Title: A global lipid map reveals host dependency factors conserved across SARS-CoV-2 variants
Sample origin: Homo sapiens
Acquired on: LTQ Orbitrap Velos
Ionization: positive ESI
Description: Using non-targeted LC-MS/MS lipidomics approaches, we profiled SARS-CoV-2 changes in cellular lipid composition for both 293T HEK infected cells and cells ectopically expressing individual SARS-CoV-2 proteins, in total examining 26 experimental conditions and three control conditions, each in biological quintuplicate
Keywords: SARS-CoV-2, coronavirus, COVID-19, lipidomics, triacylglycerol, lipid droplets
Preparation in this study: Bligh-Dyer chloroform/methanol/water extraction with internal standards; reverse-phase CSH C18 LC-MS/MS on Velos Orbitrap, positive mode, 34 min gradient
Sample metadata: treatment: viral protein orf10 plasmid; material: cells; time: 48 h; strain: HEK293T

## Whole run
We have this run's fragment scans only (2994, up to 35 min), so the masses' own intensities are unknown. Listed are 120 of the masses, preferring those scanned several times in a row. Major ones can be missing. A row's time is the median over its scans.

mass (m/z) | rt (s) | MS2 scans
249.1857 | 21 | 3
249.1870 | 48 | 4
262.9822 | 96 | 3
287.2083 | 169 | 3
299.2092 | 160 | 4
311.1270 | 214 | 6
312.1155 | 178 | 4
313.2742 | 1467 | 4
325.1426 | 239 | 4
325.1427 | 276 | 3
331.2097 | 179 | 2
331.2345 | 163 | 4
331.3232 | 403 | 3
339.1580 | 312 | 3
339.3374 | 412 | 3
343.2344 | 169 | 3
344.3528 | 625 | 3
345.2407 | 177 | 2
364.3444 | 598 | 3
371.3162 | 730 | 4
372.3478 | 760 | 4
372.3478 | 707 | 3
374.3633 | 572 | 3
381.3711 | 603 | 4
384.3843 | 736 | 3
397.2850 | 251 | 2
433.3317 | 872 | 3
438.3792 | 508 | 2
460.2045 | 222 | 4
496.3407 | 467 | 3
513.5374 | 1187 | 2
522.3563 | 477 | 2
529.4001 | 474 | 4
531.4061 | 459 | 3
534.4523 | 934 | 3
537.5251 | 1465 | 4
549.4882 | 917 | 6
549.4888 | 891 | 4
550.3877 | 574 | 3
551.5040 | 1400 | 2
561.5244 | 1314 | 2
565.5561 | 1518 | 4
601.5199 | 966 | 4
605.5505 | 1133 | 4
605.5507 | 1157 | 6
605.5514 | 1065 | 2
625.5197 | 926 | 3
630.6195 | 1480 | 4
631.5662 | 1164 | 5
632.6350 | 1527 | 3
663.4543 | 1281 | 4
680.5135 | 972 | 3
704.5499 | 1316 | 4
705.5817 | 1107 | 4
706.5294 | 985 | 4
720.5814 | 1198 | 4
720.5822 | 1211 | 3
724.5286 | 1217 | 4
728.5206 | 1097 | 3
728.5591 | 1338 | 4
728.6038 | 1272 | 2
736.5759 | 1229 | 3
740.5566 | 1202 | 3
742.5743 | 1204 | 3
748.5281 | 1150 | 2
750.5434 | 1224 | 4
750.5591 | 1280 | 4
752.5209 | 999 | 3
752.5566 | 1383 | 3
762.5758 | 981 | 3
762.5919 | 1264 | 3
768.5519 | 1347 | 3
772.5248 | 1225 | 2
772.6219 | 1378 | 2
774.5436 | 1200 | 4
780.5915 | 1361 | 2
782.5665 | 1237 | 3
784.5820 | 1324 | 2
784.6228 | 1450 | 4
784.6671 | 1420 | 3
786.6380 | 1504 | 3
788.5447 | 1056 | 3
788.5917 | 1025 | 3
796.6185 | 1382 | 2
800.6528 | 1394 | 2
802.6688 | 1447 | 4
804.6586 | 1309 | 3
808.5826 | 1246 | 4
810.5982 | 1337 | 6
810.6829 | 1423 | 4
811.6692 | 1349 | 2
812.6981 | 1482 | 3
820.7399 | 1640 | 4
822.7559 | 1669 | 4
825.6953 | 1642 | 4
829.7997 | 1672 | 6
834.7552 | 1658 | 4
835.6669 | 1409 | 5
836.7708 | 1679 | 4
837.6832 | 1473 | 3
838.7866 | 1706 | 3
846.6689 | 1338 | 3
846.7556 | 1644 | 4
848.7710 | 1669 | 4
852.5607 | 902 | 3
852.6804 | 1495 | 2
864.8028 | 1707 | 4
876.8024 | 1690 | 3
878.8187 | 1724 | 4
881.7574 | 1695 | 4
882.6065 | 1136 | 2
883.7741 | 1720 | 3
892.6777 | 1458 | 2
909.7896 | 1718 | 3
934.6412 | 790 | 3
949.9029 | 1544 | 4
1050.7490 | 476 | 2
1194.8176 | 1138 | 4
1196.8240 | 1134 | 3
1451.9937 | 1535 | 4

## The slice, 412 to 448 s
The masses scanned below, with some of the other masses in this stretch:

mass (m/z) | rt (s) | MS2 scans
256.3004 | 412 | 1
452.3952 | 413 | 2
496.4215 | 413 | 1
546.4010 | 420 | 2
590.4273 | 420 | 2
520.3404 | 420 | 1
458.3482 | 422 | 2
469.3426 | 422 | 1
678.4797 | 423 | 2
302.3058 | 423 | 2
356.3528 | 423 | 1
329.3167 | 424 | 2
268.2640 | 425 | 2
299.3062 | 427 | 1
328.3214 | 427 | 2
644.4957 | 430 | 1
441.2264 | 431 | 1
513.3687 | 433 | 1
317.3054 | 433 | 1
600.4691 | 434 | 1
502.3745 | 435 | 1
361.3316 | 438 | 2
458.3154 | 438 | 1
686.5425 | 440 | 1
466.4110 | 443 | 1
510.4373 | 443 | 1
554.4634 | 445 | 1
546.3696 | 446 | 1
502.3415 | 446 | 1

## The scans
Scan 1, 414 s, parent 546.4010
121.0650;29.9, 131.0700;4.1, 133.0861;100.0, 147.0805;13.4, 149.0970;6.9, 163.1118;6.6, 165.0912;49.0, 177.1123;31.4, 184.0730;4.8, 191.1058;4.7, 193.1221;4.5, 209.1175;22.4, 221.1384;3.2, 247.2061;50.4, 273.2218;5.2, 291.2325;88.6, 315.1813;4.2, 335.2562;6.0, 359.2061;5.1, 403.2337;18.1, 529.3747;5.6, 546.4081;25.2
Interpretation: [M+NH4]+ of C29H52O8; a weak lead is CCCCCCCCCc1ccc(OCCOCCOCCOCCOCCOCCOCCO)cc1 or something close to it.
Ranked candidates for C29H52O8 [M+NH4]+:
- 21% CCCCCCCCCc1ccc(OCCOCCOCCOCCOCCOCCOCCO)cc1
- 17% CCCCCCC(C)(C)c1ccc(OCCOCCOCCOCCOCCOCCOCCO)cc1
- 62% not listed
Peak formulas, by exact mass:
- 121.0650 = C8H9O+
- 131.0700 = C6H11O3+
- 147.0805 = C10H11O+
- 149.0970 = C10H13O+
- 163.1118 = C11H15O+
- 165.0912 = C10H13O2+
- 193.1221 = C12H17O2+
- 209.1175 = C12H17O3+
- 247.2061 = C17H27O+
- 273.2218 = C19H29O+
- 291.2325 = C19H31O2+
- 315.1813 = C16H27O6+
- 359.2061 = C18H31O7+
- 403.2337 = C20H35O8+
- 529.3747 = C29H53O8+ loss of NH3

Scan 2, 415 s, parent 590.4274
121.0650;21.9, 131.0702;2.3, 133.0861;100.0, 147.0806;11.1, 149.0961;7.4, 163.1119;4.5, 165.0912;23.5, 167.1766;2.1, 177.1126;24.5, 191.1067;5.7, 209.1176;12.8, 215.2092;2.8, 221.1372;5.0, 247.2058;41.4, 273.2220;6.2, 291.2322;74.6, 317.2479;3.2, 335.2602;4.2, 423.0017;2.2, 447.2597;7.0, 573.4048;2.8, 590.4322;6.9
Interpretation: [M+NH4]+ of C31H56O9; a weak lead is CCCCCCCCCc1ccc(OCCOCCOCCOCCOCCOCCOCCOCCO)cc1 or something close to it.
Ranked candidates for C31H56O9 [M+NH4]+:
- 29% CCCCCCCCCc1ccc(OCCOCCOCCOCCOCCOCCOCCOCCO)cc1
- 4% CCC(C)CCC(CC)c1ccc(OCCOCCOCCOCCOCCOCCOCCOCCO)cc1
- 4% CCCCCCC(C)(C)c1ccc(OCCOCCOCCOCCOCCOCCOCCOCCO)cc1
- 3% CCCCC(CCCC)c1ccc(OCCOCCOCCOCCOCCOCCOCCOCCO)cc1
- 60% not listed
Peak formulas, by exact mass:
- 121.0650 = C8H9O+
- 147.0806 = C10H11O+
- 149.0961 = C10H13O+
- 163.1119 = C11H15O+
- 165.0912 = C10H13O2+
- 191.1067 = C12H15O2+
- 209.1176 = C12H17O3+
- 247.2058 = C17H27O+
- 273.2220 = C19H29O+
- 291.2322 = C19H31O2+
- 447.2597 = C22H39O9+
- 590.4322 = C31H60NO9+ (precursor)

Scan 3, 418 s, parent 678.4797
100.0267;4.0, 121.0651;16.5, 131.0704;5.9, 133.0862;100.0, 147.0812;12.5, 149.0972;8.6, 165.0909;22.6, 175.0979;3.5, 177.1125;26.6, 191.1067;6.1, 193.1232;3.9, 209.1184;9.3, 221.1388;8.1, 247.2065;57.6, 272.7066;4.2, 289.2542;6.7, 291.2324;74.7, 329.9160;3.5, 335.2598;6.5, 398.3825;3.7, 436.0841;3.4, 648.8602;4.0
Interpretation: [M+NH4]+ of C35H64O11; a weak lead is CCCCCCCCCc1ccc(OCCOCCOCCOCCOCCOCCOCCOCCOCCOCCO)cc1 or something close to it.
Ranked candidates for C35H64O11 [M+NH4]+:
- 34% CCCCCCCCCc1ccc(OCCOCCOCCOCCOCCOCCOCCOCCOCCOCCO)cc1
- 6% CC(C)CC(C)CC(C)c1ccc(OCCOCCOCCOCCOCCOCCOCCOCCOCCOCCO)cc1
- 6% CCC(C)CCC(CC)c1ccc(OCCOCCOCCOCCOCCOCCOCCOCCOCCOCCO)cc1
- 4% CCCCCCC(C)(C)c1ccc(OCCOCCOCCOCCOCCOCCOCCOCCOCCOCCO)cc1
- 3% CC(C)CCCCCCc1ccc(OCCOCCOCCOCCOCCOCCOCCOCCOCCOCCO)cc1
- 47% not listed
Peak formulas, by exact mass:
- 121.0651 = C8H9O+
- 131.0704 = C6H11O3+
- 133.0862 = C6H13O3+
- 147.0812 = C10H11O+
- 149.0972 = C10H13O+
- 165.0909 = C10H13O2+
- 177.1125 = C8H17O4+
- 191.1067 = C12H15O2+
- 209.1184 = C12H17O3+
- 221.1388 = C10H21O5+
- 247.2065 = C17H27O+
- 291.2324 = C19H31O2+

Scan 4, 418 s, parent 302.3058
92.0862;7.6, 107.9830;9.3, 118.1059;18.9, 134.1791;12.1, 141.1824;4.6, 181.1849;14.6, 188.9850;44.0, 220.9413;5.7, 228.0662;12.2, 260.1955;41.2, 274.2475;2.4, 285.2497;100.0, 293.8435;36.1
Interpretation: Ion formula C18H40NO2+; adduct and structure open. Some main peaks are unassigned, so the spectrum may be mixed.

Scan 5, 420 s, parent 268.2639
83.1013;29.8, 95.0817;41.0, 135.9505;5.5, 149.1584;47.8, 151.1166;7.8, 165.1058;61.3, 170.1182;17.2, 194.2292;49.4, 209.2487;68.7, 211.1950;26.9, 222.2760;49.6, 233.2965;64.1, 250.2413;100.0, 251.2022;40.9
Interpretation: Best ion formula, uncertain: C17H34NO+. This scan alone may not settle the call. Some main peaks are unassigned, so the spectrum may be mixed.

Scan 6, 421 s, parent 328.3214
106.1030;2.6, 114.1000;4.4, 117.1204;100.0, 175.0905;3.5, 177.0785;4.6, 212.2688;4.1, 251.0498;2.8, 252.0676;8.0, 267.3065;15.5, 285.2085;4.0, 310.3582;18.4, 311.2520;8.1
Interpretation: Ion formula C20H42NO2+; adduct and structure open. Some main peaks are unassigned, so the spectrum may be mixed.

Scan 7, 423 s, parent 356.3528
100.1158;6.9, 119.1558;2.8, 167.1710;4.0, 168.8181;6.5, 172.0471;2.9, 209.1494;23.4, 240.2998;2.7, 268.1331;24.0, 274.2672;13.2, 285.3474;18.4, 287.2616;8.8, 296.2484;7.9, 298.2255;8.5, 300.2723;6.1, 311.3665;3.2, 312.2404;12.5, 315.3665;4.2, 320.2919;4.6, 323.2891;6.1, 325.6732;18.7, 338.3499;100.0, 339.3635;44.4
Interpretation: Best ion formula, uncertain: C22H46NO2+. Some main peaks are unassigned, so the spectrum may be mixed.

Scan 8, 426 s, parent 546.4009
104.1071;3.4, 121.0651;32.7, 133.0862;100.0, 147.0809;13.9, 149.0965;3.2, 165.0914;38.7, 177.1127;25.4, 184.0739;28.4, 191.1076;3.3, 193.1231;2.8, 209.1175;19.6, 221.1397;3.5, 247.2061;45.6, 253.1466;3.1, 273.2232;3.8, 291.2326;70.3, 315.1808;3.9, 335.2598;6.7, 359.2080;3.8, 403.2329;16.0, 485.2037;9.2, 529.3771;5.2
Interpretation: [M+NH4]+ of C29H52O8; a weak lead is CCCCCCCCCc1ccc(OCCOCCOCCOCCOCCOCCOCCO)cc1 or something close to it.
Ranked candidates for C29H52O8 [M+NH4]+:
- 21% CCCCCCCCCc1ccc(OCCOCCOCCOCCOCCOCCOCCO)cc1
- 17% CCCCCCC(C)(C)c1ccc(OCCOCCOCCOCCOCCOCCOCCO)cc1
- 62% not listed
Peak formulas, by exact mass:
- 121.0651 = C8H9O+
- 147.0809 = C10H11O+
- 165.0914 = C10H13O2+
- 209.1175 = C12H17O3+
- 247.2061 = C17H27O+
- 291.2326 = C19H31O2+
- 403.2329 = C20H35O8+

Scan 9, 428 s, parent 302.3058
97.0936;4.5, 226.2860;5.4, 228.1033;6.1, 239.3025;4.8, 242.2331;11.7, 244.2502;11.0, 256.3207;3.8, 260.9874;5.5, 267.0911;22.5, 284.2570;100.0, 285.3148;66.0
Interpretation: Ion formula C18H40NO2+; adduct and structure open. Some main peaks are unassigned, so the spectrum may be mixed.

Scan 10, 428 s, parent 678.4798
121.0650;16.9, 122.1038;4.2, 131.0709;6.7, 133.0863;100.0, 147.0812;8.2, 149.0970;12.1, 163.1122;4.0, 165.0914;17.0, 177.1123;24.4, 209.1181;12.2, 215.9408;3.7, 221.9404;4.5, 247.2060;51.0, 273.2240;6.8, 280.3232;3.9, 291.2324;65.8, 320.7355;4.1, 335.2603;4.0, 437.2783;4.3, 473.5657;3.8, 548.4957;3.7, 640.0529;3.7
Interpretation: [M+NH4]+ of C35H64O11; a weak lead is CCCCCCCCCc1ccc(OCCOCCOCCOCCOCCOCCOCCOCCOCCOCCO)cc1 or something close to it.
Ranked candidates for C35H64O11 [M+NH4]+:
- 34% CCCCCCCCCc1ccc(OCCOCCOCCOCCOCCOCCOCCOCCOCCOCCO)cc1
- 6% CC(C)CC(C)CC(C)c1ccc(OCCOCCOCCOCCOCCOCCOCCOCCOCCOCCO)cc1
- 6% CCC(C)CCC(CC)c1ccc(OCCOCCOCCOCCOCCOCCOCCOCCOCCOCCO)cc1
- 4% CCCCCCC(C)(C)c1ccc(OCCOCCOCCOCCOCCOCCOCCOCCOCCOCCO)cc1
- 3% CC(C)CCCCCCc1ccc(OCCOCCOCCOCCOCCOCCOCCOCCOCCOCCO)cc1
- 47% not listed
Peak formulas, by exact mass:
- 121.0650 = C8H9O+
- 131.0709 = C6H11O3+
- 133.0863 = C6H13O3+
- 147.0812 = C10H11O+
- 149.0970 = C10H13O+
- 163.1122 = C11H15O+
- 165.0914 = C10H13O2+
- 177.1123 = C8H17O4+
- 209.1181 = C12H17O3+
- 247.2060 = C17H27O+
- 291.2324 = C19H31O2+

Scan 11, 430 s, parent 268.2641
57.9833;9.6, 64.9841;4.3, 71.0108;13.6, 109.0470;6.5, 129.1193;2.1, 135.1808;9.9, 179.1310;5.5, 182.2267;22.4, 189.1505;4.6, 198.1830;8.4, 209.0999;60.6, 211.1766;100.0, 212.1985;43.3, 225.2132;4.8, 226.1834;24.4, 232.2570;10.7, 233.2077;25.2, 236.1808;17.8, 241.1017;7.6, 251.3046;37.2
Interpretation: Best ion formula, uncertain: C17H34NO+. This scan alone may not settle the call. Some main peaks are unassigned, so the spectrum may be mixed.

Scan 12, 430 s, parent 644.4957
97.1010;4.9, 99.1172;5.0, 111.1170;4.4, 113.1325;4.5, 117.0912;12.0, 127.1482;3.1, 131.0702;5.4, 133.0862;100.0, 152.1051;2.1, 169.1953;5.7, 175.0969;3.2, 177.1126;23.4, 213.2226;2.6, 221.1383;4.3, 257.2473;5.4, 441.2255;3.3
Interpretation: [M+NH4]+ of C32H66O11; a weak lead is CCCCCCCCCCCCOCCOCCOCCOCCOCCOCCOCCOCCOCCOCCO or something close to it.
Peak formulas, by exact mass:
- 97.1010 = C7H13+
- 99.1172 = C7H15+
- 111.1170 = C8H15+
- 113.1325 = C8H17+
- 117.0912 = C6H13O2+
- 131.0702 = C6H11O3+
- 133.0862 = C6H13O3+
- 169.1953 = C12H25+
- 177.1126 = C8H17O4+
- 221.1383 = C10H21O5+
- 257.2473 = C16H33O2+

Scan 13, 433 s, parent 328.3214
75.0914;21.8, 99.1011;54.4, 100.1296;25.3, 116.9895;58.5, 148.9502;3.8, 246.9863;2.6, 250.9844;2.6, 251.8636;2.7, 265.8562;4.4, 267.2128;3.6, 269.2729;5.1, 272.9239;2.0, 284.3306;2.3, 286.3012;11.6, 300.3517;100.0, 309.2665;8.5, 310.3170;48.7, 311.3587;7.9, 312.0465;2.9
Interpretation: Best ion formula, uncertain: C20H42NO2+. Some main peaks are unassigned, so the spectrum may be mixed.

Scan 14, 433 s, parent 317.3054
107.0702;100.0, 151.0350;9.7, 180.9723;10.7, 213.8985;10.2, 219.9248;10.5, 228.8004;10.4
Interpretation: Best ion formula, uncertain: C19H41O3+.
Peak formulas, by exact mass:
- 107.0702 = C4H11O3+

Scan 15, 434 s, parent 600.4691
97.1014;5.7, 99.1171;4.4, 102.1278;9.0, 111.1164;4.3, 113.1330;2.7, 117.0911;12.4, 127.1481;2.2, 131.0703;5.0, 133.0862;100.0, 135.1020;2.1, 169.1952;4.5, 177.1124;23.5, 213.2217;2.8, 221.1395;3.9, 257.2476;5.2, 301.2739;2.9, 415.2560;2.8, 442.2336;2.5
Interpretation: Likely Polidocanol, CCCCCCCCCCCCOCCOCCOCCOCCOCCOCCOCCOCCOCCO or a close isomer (C30H62O10, [M+NH4]+).
Peak formulas, by exact mass:
- 97.1014 = C7H13+
- 99.1171 = C7H15+
- 111.1164 = C8H15+
- 117.0911 = C6H13O2+
- 131.0703 = C6H11O3+
- 133.0862 = C6H13O3+
- 169.1952 = C12H25+
- 177.1124 = C8H17O4+
- 257.2476 = C16H33O2+

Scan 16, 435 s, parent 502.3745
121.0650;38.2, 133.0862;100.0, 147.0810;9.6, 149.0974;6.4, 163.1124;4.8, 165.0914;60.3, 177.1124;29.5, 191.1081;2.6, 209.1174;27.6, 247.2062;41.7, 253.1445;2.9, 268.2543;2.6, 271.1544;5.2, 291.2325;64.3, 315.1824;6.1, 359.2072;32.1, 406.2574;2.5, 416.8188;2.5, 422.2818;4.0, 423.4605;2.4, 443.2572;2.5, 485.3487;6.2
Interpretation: [M+NH4]+ of C27H48O7; a weak lead is CCCCCCCCCc1ccc(OCCOCCOCCOCCOCCOCCO)cc1 or something close to it. Likely class: Benzene and substituted derivatives.
Ranked candidates for C27H48O7 [M+NH4]+:
- 37% CCCCCCCCCc1ccc(OCCOCCOCCOCCOCCOCCO)cc1
- 29% CCCCCCC(C)(C)c1ccc(OCCOCCOCCOCCOCCOCCO)cc1
- 4% CCC(C)CCC(CC)c1ccc(OCCOCCOCCOCCOCCOCCO)cc1
- 30% not listed
Peak formulas, by exact mass:
- 121.0650 = C8H9O+
- 147.0810 = C10H11O+
- 163.1124 = C11H15O+
- 165.0914 = C10H13O2+
- 209.1174 = C12H17O3+
- 247.2062 = C17H27O+
- 271.1544 = C14H23O5+
- 359.2072 = C18H31O7+
- 485.3487 = C27H49O7+ loss of NH3

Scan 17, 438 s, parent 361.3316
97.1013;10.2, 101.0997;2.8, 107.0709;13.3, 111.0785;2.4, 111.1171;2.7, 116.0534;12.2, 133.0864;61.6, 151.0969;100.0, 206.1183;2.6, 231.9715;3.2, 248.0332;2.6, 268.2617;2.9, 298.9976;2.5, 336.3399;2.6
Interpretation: [M+H]+ of C21H44O4; a weak lead is 2-[2-(2-pentadecoxyethoxy)ethoxy]ethanol, CCCCCCCCCCCCCCCOCCOCCOCCO or something close to it.
Ranked candidates for C21H44O4 [M+H]+:
- 40% 2-[2-(2-pentadecoxyethoxy)ethoxy]ethanol, CCCCCCCCCCCCCCCOCCOCCOCCO
- 60% not listed
Peak formulas, by exact mass:
- 97.1013 = C7H13+
- 107.0709 = C4H11O3+
- 151.0969 = C6H15O4+

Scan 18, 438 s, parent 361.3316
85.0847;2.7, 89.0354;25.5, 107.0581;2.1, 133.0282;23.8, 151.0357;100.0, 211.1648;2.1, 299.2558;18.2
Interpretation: Ion formula C21H45O4+; adduct and structure open. This scan alone may not settle the call. Some main peaks are unassigned, so the spectrum may be mixed.

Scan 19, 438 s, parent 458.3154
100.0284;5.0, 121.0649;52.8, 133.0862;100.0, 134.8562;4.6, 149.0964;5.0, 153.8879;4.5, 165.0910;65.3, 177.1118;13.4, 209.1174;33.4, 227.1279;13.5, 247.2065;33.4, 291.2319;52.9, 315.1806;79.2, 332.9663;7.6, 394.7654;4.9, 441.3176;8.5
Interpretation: By mass alone: 149.0964 C10H13O+, 133.0862 C6H13O3+, 121.0649 C8H9O+.

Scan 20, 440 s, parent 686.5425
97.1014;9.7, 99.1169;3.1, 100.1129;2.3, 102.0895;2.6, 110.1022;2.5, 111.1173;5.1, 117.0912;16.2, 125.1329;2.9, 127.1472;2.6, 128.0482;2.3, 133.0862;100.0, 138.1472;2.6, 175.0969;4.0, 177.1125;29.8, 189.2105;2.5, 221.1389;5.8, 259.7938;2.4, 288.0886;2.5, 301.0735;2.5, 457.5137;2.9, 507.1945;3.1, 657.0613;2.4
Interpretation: [M+NH4]+ of C35H72O11; a weak lead is CCCCCCCCCCCCCCCOCCOCCOCCOCCOCCOCCOCCOCCOCCOCCO or something close to it. Likely class: Organooxygen compounds.
Ranked candidates for C35H72O11 [M+NH4]+:
- 32% CCCCCCCCCCCCCCCOCCOCCOCCOCCOCCOCCOCCOCCOCCOCCO
- 68% not listed
Peak formulas, by exact mass:
- 97.1014 = C7H13+
- 111.1173 = C8H15+
- 117.0912 = C6H13O2+
- 133.0862 = C6H13O3+
- 175.0969 = C8H15O4+
- 177.1125 = C8H17O4+
- 221.1389 = C10H21O5+

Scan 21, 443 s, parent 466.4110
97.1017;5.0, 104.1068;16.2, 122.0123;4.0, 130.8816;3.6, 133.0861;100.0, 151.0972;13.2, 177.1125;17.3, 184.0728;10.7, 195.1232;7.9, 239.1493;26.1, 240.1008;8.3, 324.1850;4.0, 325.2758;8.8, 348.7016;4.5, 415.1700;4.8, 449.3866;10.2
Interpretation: [M+NH4]+ of C25H52O6; a weak lead is CCCCCCCCCCCCCCCOCCOCCOCCOCCOCCO or something close to it. Likely class: Organooxygen compounds.
Peak formulas, by exact mass:
- 97.1017 = C7H13+
- 151.0972 = C6H15O4+
- 195.1232 = C8H19O5+
- 239.1493 = C10H23O6+

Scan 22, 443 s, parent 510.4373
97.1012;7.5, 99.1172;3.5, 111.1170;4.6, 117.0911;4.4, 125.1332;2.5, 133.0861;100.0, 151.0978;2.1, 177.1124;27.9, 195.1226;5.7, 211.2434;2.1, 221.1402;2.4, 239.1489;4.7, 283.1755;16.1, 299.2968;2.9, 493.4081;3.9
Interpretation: [M+NH4]+ of C27H56O7; a weak lead is CCCCCCCCCCCCCCCOCCOCCOCCOCCOCCOCCO or something close to it.
Ranked candidates for C27H56O7 [M+NH4]+:
- 27% CCCCCCCCCCCCCCCOCCOCCOCCOCCOCCOCCO
- 73% not listed
Peak formulas, by exact mass:
- 97.1012 = C7H13+
- 111.1170 = C8H15+
- 117.0911 = C6H13O2+
- 195.1226 = C8H19O5+
- 239.1489 = C10H23O6+
- 283.1755 = C12H27O7+

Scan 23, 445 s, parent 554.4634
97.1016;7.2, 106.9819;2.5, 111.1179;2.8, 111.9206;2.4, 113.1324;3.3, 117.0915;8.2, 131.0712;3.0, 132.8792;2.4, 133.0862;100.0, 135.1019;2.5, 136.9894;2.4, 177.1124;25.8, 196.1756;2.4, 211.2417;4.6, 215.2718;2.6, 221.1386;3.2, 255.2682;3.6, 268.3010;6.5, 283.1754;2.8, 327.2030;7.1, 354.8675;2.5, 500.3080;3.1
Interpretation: [M+NH4]+ of C29H60O8; a weak lead is CCCCCCCCCCCCCCCOCCOCCOCCOCCOCCOCCOCCO or something close to it.
Ranked candidates for C29H60O8 [M+NH4]+:
- 31% CCCCCCCCCCCCCCCOCCOCCOCCOCCOCCOCCOCCO
- 69% not listed
Peak formulas, by exact mass:
- 97.1016 = C7H13+
- 117.0915 = C6H13O2+
- 211.2417 = C15H31+
- 268.3010 = C18H38N+

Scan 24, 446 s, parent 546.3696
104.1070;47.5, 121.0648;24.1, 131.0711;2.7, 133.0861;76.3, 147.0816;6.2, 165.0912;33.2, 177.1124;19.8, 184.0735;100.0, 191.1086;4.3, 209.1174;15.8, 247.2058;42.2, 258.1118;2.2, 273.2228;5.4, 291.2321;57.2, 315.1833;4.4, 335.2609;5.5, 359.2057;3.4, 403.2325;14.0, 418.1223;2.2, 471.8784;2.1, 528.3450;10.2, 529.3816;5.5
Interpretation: By mass alone: 133.0861 C6H13O3+, 121.0648 C8H9O+, 104.1070 C5H14NO+.

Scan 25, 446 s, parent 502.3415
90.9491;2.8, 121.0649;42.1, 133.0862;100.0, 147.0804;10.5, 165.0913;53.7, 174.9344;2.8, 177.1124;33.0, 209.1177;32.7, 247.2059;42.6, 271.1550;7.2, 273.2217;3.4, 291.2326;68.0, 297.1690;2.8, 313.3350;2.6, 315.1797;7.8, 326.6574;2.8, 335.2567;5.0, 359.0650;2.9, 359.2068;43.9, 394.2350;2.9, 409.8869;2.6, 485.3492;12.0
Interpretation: By mass alone: 165.0913 C10H13O2+, 133.0862 C6H13O3+, 121.0649 C8H9O+.

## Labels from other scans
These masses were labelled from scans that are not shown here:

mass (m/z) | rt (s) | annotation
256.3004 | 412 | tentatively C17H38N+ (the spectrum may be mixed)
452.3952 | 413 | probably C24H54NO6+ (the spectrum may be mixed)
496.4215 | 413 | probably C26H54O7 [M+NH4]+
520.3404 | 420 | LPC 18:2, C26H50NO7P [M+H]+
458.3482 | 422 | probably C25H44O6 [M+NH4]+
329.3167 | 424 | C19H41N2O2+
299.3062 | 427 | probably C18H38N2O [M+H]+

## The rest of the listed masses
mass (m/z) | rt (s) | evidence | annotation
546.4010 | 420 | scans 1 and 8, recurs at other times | tentatively CCCCCCCCCc1ccc(OCCOCCOCCOCCOCCOCCOCCO)cc1 or an isomer, C29H52O8 [M+NH4]+, usually a lab contaminant (perhaps background, or a peak's tail)
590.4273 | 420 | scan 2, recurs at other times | tentatively CCCCCCCCCc1ccc(OCCOCCOCCOCCOCCOCCOCCOCCO)cc1 or an isomer, C31H56O9 [M+NH4]+, usually a lab contaminant (perhaps background, or a peak's tail)
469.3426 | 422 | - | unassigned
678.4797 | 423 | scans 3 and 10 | tentatively CCCCCCCCCc1ccc(OCCOCCOCCOCCOCCOCCOCCOCCOCCOCCO)cc1 or an isomer, C35H64O11 [M+NH4]+, usually a lab contaminant
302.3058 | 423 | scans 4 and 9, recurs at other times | probably C18H40NO2+ (the spectrum may be mixed) (perhaps background, or a peak's tail)
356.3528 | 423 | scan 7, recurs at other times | tentatively C22H46NO2+ (the spectrum may be mixed) (perhaps background, or a peak's tail)
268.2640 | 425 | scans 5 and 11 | tentatively C17H34NO+ (the spectrum may be mixed)
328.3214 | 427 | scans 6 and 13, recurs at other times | probably C20H42NO2+ (the spectrum may be mixed) (perhaps background, or a peak's tail)
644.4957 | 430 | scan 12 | tentatively CCCCCCCCCCCCOCCOCCOCCOCCOCCOCCOCCOCCOCCOCCO or an isomer, C32H66O11 [M+NH4]+, usually a lab contaminant
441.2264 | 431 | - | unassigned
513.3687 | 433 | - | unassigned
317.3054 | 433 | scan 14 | tentatively C19H41O3+
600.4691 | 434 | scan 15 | likely Polidocanol or an isomer, C30H62O10 [M+NH4]+, usually a lab contaminant
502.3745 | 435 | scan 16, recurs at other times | tentatively CCCCCCCCCc1ccc(OCCOCCOCCOCCOCCOCCO)cc1 or an isomer, C27H48O7 [M+NH4]+, usually a lab contaminant (perhaps background, or a peak's tail)
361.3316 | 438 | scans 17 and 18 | tentatively 2-[2-(2-pentadecoxyethoxy)ethoxy]ethanol or an isomer, C21H44O4 [M+H]+, usually a lab contaminant
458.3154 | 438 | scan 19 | unassigned
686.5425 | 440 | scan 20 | tentatively CCCCCCCCCCCCCCCOCCOCCOCCOCCOCCOCCOCCOCCOCCOCCO or an isomer, C35H72O11 [M+NH4]+, usually a lab contaminant
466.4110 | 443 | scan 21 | tentatively CCCCCCCCCCCCCCCOCCOCCOCCOCCOCCO or an isomer, C25H52O6 [M+NH4]+, usually a lab contaminant
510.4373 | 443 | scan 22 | tentatively CCCCCCCCCCCCCCCOCCOCCOCCOCCOCCOCCO or an isomer, C27H56O7 [M+NH4]+, usually a lab contaminant
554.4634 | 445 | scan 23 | tentatively CCCCCCCCCCCCCCCOCCOCCOCCOCCOCCOCCOCCO or an isomer, C29H60O8 [M+NH4]+, usually a lab contaminant
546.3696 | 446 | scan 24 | unassigned
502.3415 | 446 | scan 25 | unassigned